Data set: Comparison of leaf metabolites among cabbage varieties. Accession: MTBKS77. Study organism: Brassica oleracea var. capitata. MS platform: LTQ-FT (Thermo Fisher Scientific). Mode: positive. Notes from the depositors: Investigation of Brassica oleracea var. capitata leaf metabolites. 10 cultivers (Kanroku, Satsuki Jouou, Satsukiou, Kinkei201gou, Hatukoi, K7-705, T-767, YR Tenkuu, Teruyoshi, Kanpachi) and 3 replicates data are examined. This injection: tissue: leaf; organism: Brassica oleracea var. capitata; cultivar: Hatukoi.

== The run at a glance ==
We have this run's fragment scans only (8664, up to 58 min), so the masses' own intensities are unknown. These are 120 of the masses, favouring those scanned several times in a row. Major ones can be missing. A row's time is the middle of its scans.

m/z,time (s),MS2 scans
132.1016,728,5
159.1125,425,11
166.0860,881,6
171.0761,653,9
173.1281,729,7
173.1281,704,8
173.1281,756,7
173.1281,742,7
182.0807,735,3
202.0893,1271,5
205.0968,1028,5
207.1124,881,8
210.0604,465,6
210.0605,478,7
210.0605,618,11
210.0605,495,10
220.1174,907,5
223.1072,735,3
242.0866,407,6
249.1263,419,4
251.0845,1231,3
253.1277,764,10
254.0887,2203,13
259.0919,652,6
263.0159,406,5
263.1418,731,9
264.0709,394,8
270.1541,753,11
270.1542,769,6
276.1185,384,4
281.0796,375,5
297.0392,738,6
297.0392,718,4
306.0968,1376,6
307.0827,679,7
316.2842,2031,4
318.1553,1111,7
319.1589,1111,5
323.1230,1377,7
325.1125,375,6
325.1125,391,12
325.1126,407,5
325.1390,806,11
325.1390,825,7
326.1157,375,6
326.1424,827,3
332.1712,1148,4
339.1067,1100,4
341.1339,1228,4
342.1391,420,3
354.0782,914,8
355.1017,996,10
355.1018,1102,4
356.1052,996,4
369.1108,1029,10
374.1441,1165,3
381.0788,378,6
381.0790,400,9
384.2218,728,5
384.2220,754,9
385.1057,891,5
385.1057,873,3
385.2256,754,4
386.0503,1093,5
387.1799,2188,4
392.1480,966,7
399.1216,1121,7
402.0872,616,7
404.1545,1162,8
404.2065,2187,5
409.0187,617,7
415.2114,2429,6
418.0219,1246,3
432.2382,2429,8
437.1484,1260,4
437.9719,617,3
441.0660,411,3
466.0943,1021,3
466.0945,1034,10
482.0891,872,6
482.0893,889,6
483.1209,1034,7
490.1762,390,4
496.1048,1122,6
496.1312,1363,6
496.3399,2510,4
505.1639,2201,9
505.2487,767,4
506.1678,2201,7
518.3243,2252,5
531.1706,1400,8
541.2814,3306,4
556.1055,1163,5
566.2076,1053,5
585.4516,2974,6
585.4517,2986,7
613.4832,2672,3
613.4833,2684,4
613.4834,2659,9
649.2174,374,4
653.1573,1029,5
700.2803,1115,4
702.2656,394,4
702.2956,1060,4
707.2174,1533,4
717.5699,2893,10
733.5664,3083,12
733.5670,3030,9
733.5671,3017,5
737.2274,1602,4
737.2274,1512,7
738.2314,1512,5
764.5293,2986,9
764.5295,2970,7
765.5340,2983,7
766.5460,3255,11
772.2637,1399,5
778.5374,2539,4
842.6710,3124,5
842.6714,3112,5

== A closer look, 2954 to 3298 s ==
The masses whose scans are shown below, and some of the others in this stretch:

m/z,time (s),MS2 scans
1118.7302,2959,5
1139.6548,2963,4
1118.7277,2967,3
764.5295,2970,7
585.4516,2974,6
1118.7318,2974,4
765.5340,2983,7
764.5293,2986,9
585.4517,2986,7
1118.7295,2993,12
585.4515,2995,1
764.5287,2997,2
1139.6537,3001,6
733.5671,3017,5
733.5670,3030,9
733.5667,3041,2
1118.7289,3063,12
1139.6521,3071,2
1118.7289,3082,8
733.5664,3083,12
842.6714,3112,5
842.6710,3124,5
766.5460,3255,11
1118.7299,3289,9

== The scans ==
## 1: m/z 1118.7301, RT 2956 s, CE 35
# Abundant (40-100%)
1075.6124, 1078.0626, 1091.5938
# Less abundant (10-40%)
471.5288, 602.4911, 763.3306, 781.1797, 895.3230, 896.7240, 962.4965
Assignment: Best ion formula, uncertain: C60H96N9O11+. This ion alone may not settle the call. Much of the strong signal is not assigned to this ion.

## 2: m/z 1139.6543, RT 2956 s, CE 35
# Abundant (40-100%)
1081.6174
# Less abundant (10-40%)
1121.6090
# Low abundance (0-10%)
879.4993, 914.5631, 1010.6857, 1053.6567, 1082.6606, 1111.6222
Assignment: Best ion formula, uncertain: C60H92KN8O11+. This ion alone may not settle the call.

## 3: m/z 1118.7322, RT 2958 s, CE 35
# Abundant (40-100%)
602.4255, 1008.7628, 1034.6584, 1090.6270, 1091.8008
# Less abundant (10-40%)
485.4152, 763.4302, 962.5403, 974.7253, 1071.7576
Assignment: Best ion formula, uncertain: C60H96N9O11+. This ion alone may not settle the call. Much of the strong signal is not assigned to this ion.

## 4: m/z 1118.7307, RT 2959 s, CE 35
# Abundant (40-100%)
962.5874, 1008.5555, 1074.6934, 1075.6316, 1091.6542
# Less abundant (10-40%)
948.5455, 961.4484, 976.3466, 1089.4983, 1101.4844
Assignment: Best ion formula, uncertain: C60H96N9O11+. This ion alone may not settle the call. Much of the strong signal is not assigned to this ion.

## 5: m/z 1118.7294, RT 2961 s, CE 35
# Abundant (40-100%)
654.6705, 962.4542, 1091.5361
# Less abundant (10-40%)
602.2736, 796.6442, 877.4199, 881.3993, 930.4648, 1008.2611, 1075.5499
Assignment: Best ion formula, uncertain: C60H96N9O11+. This ion alone may not settle the call. Much of the strong signal is not assigned to this ion.

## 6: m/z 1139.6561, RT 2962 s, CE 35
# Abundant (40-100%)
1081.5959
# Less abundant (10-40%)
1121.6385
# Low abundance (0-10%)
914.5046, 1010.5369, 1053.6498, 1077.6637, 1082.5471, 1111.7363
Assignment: Likely Aureobasidin A, CCC(C)C1NC(=O)C2CCCN2C(=O)C(Cc2ccccc2)N(C)C(=O)C(Cc2ccccc2)NC(=O)C(C(C)C)N(C)C(=O)C(C(C)CC)OC(=O)C(C(C)(C)O)N(C)C(=O)C(CC(C)C)NC(=O)C(C(C)C)N(C)C1=O or a close isomer (C60H92N8O11, [M+K]+). This ion alone may not settle the call. (p = 0.74).
Annotated peaks:
  1081.5959 = C58H86KN6O11+ (loss of C2H6N2)
  1121.6385 = C60H90KN8O10+ (loss of H2O)

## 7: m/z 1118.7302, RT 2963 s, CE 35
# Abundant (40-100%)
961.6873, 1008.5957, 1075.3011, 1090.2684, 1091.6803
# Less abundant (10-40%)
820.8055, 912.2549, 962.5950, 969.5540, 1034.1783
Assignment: Best ion formula, uncertain: C60H96N9O11+. This ion alone may not settle the call. Much of the strong signal is not assigned to this ion.

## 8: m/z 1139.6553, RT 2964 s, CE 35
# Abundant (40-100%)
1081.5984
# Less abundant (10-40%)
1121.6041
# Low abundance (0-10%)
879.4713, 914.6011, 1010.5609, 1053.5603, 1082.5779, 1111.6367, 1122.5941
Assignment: Likely Aureobasidin A, CCC(C)C1NC(=O)C2CCCN2C(=O)C(Cc2ccccc2)N(C)C(=O)C(Cc2ccccc2)NC(=O)C(C(C)C)N(C)C(=O)C(C(C)CC)OC(=O)C(C(C)(C)O)N(C)C(=O)C(CC(C)C)NC(=O)C(C(C)C)N(C)C1=O or a close isomer (C60H92N8O11, [M+K]+). This ion alone may not settle the call. (p = 0.72).
Annotated peaks:
  1081.5984 = C58H86KN6O11+ (loss of C2H6N2)

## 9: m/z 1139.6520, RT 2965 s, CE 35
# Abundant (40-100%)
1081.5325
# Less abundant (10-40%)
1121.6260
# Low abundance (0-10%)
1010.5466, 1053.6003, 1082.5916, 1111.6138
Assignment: Best ion formula, uncertain: C60H92KN8O11+. This ion alone may not settle the call. Much of the strong signal is not assigned to this ion.

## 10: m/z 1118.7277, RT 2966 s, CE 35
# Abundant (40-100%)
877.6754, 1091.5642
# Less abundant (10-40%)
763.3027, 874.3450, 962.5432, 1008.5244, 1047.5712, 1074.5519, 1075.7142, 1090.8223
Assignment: Best ion formula, uncertain: C60H96N9O11+. This ion alone may not settle the call. Much of the strong signal is not assigned to this ion.

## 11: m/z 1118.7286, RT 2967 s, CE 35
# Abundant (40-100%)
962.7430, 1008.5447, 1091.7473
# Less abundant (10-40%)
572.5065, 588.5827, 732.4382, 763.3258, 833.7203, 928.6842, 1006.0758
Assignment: Best ion formula, uncertain: C60H96N9O11+. This ion alone may not settle the call. Much of the strong signal is not assigned to this ion.

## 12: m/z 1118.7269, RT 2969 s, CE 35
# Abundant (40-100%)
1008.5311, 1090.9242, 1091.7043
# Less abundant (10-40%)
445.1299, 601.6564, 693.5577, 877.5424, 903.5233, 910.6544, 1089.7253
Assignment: [M+NH4]+ of C60H92N8O11; a weak lead is Aureobasidin A, CCC(C)C1NC(=O)C2CCCN2C(=O)C(Cc2ccccc2)N(C)C(=O)C(Cc2ccccc2)NC(=O)C(C(C)C)N(C)C(=O)C(C(C)CC)OC(=O)C(C(C)(C)O)N(C)C(=O)C(CC(C)C)NC(=O)C(C(C)C)N(C)C1=O or something close to it. This ion alone may not settle the call. (p = 0.51).
Annotated peaks:
  903.5233 = C49H71N6O10+
  1091.7043 = C59H95N8O11+ (loss of HCN)

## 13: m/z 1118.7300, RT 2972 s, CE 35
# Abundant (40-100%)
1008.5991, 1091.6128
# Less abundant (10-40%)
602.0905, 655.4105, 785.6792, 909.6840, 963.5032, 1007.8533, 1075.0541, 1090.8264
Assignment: Best ion formula, uncertain: C60H96N9O11+. This ion alone may not settle the call. Much of the strong signal is not assigned to this ion.

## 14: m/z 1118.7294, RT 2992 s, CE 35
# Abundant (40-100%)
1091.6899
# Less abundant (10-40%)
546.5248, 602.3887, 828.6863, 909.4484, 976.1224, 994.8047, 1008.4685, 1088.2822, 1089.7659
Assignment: Best ion formula, uncertain: C60H96N9O11+. This ion alone may not settle the call. (p = 0.70)

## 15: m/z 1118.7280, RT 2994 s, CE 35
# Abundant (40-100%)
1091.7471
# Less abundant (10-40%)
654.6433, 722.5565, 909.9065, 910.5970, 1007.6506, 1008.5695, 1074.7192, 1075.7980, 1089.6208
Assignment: Best ion formula, uncertain: C60H96N9O11+. This ion alone may not settle the call. Much of the strong signal is not assigned to this ion.

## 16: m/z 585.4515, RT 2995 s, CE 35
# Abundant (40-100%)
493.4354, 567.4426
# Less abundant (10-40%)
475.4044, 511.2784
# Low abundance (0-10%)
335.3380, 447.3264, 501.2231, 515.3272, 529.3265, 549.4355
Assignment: Best ion formula, uncertain: C37H61O5+. (p = 0.54).
Annotated peaks:
  549.4355 = C37H57O3+ (loss of 2 H2O)
  567.4426 = C37H59O4+ (loss of H2O)

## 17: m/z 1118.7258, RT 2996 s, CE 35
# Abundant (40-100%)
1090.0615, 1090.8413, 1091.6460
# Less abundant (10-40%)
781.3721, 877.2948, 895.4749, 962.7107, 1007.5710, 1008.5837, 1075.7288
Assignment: Best ion formula, uncertain: C60H96N9O11+. This ion alone may not settle the call. Much of the strong signal is not assigned to this ion.

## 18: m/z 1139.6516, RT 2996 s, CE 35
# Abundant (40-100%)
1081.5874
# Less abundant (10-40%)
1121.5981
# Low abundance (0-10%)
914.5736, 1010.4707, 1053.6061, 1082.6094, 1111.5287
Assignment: [M+K]+ of C60H92N8O11; a weak lead is Aureobasidin A, CCC(C)C1NC(=O)C2CCCN2C(=O)C(Cc2ccccc2)N(C)C(=O)C(Cc2ccccc2)NC(=O)C(C(C)C)N(C)C(=O)C(C(C)CC)OC(=O)C(C(C)(C)O)N(C)C(=O)C(CC(C)C)NC(=O)C(C(C)C)N(C)C1=O or something close to it. This ion alone may not settle the call. (p = 0.51)

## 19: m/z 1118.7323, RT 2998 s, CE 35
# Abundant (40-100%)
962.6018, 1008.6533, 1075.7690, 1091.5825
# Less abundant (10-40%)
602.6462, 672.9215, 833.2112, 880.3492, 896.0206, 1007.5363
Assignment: Best ion formula, uncertain: C60H96N9O11+. This ion alone may not settle the call. Much of the strong signal is not assigned to this ion.

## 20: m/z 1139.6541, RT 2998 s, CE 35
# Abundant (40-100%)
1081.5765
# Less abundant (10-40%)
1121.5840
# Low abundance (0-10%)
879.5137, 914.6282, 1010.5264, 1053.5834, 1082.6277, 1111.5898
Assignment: [M+K]+ of C60H92N8O11; a weak lead is Aureobasidin A, CCC(C)C1NC(=O)C2CCCN2C(=O)C(Cc2ccccc2)N(C)C(=O)C(Cc2ccccc2)NC(=O)C(C(C)C)N(C)C(=O)C(C(C)CC)OC(=O)C(C(C)(C)O)N(C)C(=O)C(CC(C)C)NC(=O)C(C(C)C)N(C)C1=O or something close to it. This ion alone may not settle the call. (p = 0.65).
Annotated peaks:
  1081.5765 = C56H82KN8O11+ (loss of C4H10)

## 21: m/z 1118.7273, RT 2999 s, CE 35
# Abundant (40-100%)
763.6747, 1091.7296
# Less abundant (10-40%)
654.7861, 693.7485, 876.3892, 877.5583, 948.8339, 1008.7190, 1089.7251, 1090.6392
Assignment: Best ion formula, uncertain: C60H96N9O11+. This ion alone may not settle the call. Much of the strong signal is not assigned to this ion.

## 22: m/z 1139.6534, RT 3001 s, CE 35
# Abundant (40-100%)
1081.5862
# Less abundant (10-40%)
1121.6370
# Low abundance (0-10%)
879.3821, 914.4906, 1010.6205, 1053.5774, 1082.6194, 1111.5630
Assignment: [M+K]+ of C60H92N8O11; a weak lead is Aureobasidin A, CCC(C)C1NC(=O)C2CCCN2C(=O)C(Cc2ccccc2)N(C)C(=O)C(Cc2ccccc2)NC(=O)C(C(C)C)N(C)C(=O)C(C(C)CC)OC(=O)C(C(C)(C)O)N(C)C(=O)C(CC(C)C)NC(=O)C(C(C)C)N(C)C1=O or something close to it. This ion alone may not settle the call. (p = 0.69).
Annotated peaks:
  1121.6370 = C60H90KN8O10+ (loss of H2O)

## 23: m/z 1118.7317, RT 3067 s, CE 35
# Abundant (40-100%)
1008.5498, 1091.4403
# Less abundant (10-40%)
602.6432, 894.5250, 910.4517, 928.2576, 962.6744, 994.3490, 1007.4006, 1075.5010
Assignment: Best ion formula, uncertain: C60H96N9O11+. This ion alone may not settle the call. Much of the strong signal is not assigned to this ion.

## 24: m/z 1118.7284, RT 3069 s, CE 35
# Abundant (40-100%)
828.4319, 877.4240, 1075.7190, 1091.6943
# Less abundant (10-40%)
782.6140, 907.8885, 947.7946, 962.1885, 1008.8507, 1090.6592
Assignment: Best ion formula, uncertain: C60H96N9O11+. This ion alone may not settle the call. Much of the strong signal is not assigned to this ion.

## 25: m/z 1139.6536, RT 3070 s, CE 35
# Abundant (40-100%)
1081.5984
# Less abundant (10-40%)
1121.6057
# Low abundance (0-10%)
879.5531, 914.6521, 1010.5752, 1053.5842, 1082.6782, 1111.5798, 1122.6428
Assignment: Likely Aureobasidin A, CCC(C)C1NC(=O)C2CCCN2C(=O)C(Cc2ccccc2)N(C)C(=O)C(Cc2ccccc2)NC(=O)C(C(C)C)N(C)C(=O)C(C(C)CC)OC(=O)C(C(C)(C)O)N(C)C(=O)C(CC(C)C)NC(=O)C(C(C)C)N(C)C1=O or a close isomer (C60H92N8O11, [M+K]+). This ion alone may not settle the call. (p = 0.77).
Annotated peaks:
  1081.5984 = C58H86KN6O11+ (loss of C2H6N2)

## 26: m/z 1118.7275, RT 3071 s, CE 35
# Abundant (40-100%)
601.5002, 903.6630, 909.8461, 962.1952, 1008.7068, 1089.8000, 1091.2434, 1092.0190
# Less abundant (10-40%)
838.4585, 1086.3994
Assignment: Best ion formula, uncertain: C60H96N9O11+. This ion alone may not settle the call. Much of the strong signal is not assigned to this ion.

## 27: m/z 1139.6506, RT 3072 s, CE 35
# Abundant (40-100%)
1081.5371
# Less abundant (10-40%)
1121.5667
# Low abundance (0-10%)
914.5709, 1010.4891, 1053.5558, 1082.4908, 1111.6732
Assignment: Best ion formula, uncertain: C60H92KN8O11+. This ion alone may not settle the call. Much of the strong signal is not assigned to this ion.

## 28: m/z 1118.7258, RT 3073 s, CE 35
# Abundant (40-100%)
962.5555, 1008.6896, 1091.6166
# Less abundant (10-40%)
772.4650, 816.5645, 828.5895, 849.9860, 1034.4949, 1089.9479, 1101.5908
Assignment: Best ion formula, uncertain: C60H96N9O11+. This ion alone may not settle the call. Much of the strong signal is not assigned to this ion.

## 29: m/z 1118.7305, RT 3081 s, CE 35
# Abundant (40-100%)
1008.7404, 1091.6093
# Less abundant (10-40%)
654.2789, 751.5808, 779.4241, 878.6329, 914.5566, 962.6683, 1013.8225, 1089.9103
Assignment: Best ion formula, uncertain: C60H96N9O11+. This ion alone may not settle the call. (p = 0.86)

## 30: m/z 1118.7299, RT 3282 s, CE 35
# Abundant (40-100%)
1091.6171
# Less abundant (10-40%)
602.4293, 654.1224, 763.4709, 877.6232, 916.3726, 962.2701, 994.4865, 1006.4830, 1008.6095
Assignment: Best ion formula, uncertain: C60H96N9O11+. This ion alone may not settle the call. Much of the strong signal is not assigned to this ion.

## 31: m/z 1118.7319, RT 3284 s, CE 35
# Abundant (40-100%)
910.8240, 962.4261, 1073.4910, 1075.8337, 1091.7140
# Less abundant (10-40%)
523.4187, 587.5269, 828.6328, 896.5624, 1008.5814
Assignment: Best ion formula, uncertain: C60H96N9O11+. This ion alone may not settle the call. Much of the strong signal is not assigned to this ion.

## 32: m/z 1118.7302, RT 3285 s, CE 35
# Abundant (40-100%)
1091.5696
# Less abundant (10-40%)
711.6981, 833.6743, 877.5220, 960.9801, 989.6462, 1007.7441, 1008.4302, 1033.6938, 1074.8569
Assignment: Best ion formula, uncertain: C60H96N9O11+. This ion alone may not settle the call. Much of the strong signal is not assigned to this ion.

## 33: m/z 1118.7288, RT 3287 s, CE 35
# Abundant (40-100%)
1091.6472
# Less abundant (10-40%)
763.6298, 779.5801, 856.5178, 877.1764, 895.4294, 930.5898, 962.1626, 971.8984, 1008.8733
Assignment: Best ion formula, uncertain: C60H96N9O11+. This ion alone may not settle the call. Much of the strong signal is not assigned to this ion.

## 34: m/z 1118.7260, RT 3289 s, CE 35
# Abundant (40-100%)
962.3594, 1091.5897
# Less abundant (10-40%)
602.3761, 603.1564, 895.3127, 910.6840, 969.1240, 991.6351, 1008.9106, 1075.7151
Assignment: Best ion formula, uncertain: C60H96N9O11+. This ion alone may not settle the call. Much of the strong signal is not assigned to this ion.

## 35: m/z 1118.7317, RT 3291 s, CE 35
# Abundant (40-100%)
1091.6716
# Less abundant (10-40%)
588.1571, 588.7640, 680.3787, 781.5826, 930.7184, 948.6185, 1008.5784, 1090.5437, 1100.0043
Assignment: Best ion formula, uncertain: C60H96N9O11+. This ion alone may not settle the call. Much of the strong signal is not assigned to this ion.

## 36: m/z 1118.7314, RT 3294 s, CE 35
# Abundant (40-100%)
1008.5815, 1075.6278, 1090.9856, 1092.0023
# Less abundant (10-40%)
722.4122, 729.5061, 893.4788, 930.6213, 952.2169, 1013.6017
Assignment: Best ion formula, uncertain: C60H96N9O11+. This ion alone may not settle the call. Much of the strong signal is not assigned to this ion.

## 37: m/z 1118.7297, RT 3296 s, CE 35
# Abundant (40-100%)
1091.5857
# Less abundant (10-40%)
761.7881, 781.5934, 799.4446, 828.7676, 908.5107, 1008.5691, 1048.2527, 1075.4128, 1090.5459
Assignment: Best ion formula, uncertain: C60H96N9O11+. This ion alone may not settle the call. Much of the strong signal is not assigned to this ion.

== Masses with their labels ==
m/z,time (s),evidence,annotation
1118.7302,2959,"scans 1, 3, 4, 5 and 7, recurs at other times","tentatively C60H96N9O11+ (the spectrum may be mixed) (perhaps background, or a peak's tail)"
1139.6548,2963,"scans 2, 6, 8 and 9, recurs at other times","likely Aureobasidin A or an isomer, C60H92N8O11 [M+K]+ (perhaps background, or a peak's tail)"
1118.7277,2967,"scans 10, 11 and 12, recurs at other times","tentatively Aureobasidin A or an isomer, C60H92N8O11 [M+NH4]+ (perhaps background, or a peak's tail)"
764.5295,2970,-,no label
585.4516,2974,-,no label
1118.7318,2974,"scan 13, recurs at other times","tentatively C60H96N9O11+ (the spectrum may be mixed) (perhaps background, or a peak's tail)"
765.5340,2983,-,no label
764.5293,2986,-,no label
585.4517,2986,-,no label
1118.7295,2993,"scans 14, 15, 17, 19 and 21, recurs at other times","tentatively C60H96N9O11+ (perhaps background, or a peak's tail)"
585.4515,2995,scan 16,tentatively C37H61O5+
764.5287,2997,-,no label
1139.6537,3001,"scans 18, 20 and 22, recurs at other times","tentatively Aureobasidin A or an isomer, C60H92N8O11 [M+K]+ (perhaps background, or a peak's tail)"
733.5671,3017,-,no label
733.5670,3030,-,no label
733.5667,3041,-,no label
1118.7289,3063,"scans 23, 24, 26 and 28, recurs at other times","tentatively C60H96N9O11+ (the spectrum may be mixed) (perhaps background, or a peak's tail)"
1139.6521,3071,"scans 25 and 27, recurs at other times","likely Aureobasidin A or an isomer, C60H92N8O11 [M+K]+ (perhaps background, or a peak's tail)"
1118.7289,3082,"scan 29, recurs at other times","tentatively C60H96N9O11+ (perhaps background, or a peak's tail)"
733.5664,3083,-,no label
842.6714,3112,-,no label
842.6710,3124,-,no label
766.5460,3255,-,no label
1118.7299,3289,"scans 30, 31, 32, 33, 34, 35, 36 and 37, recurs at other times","tentatively C60H96N9O11+ (the spectrum may be mixed) (perhaps background, or a peak's tail)"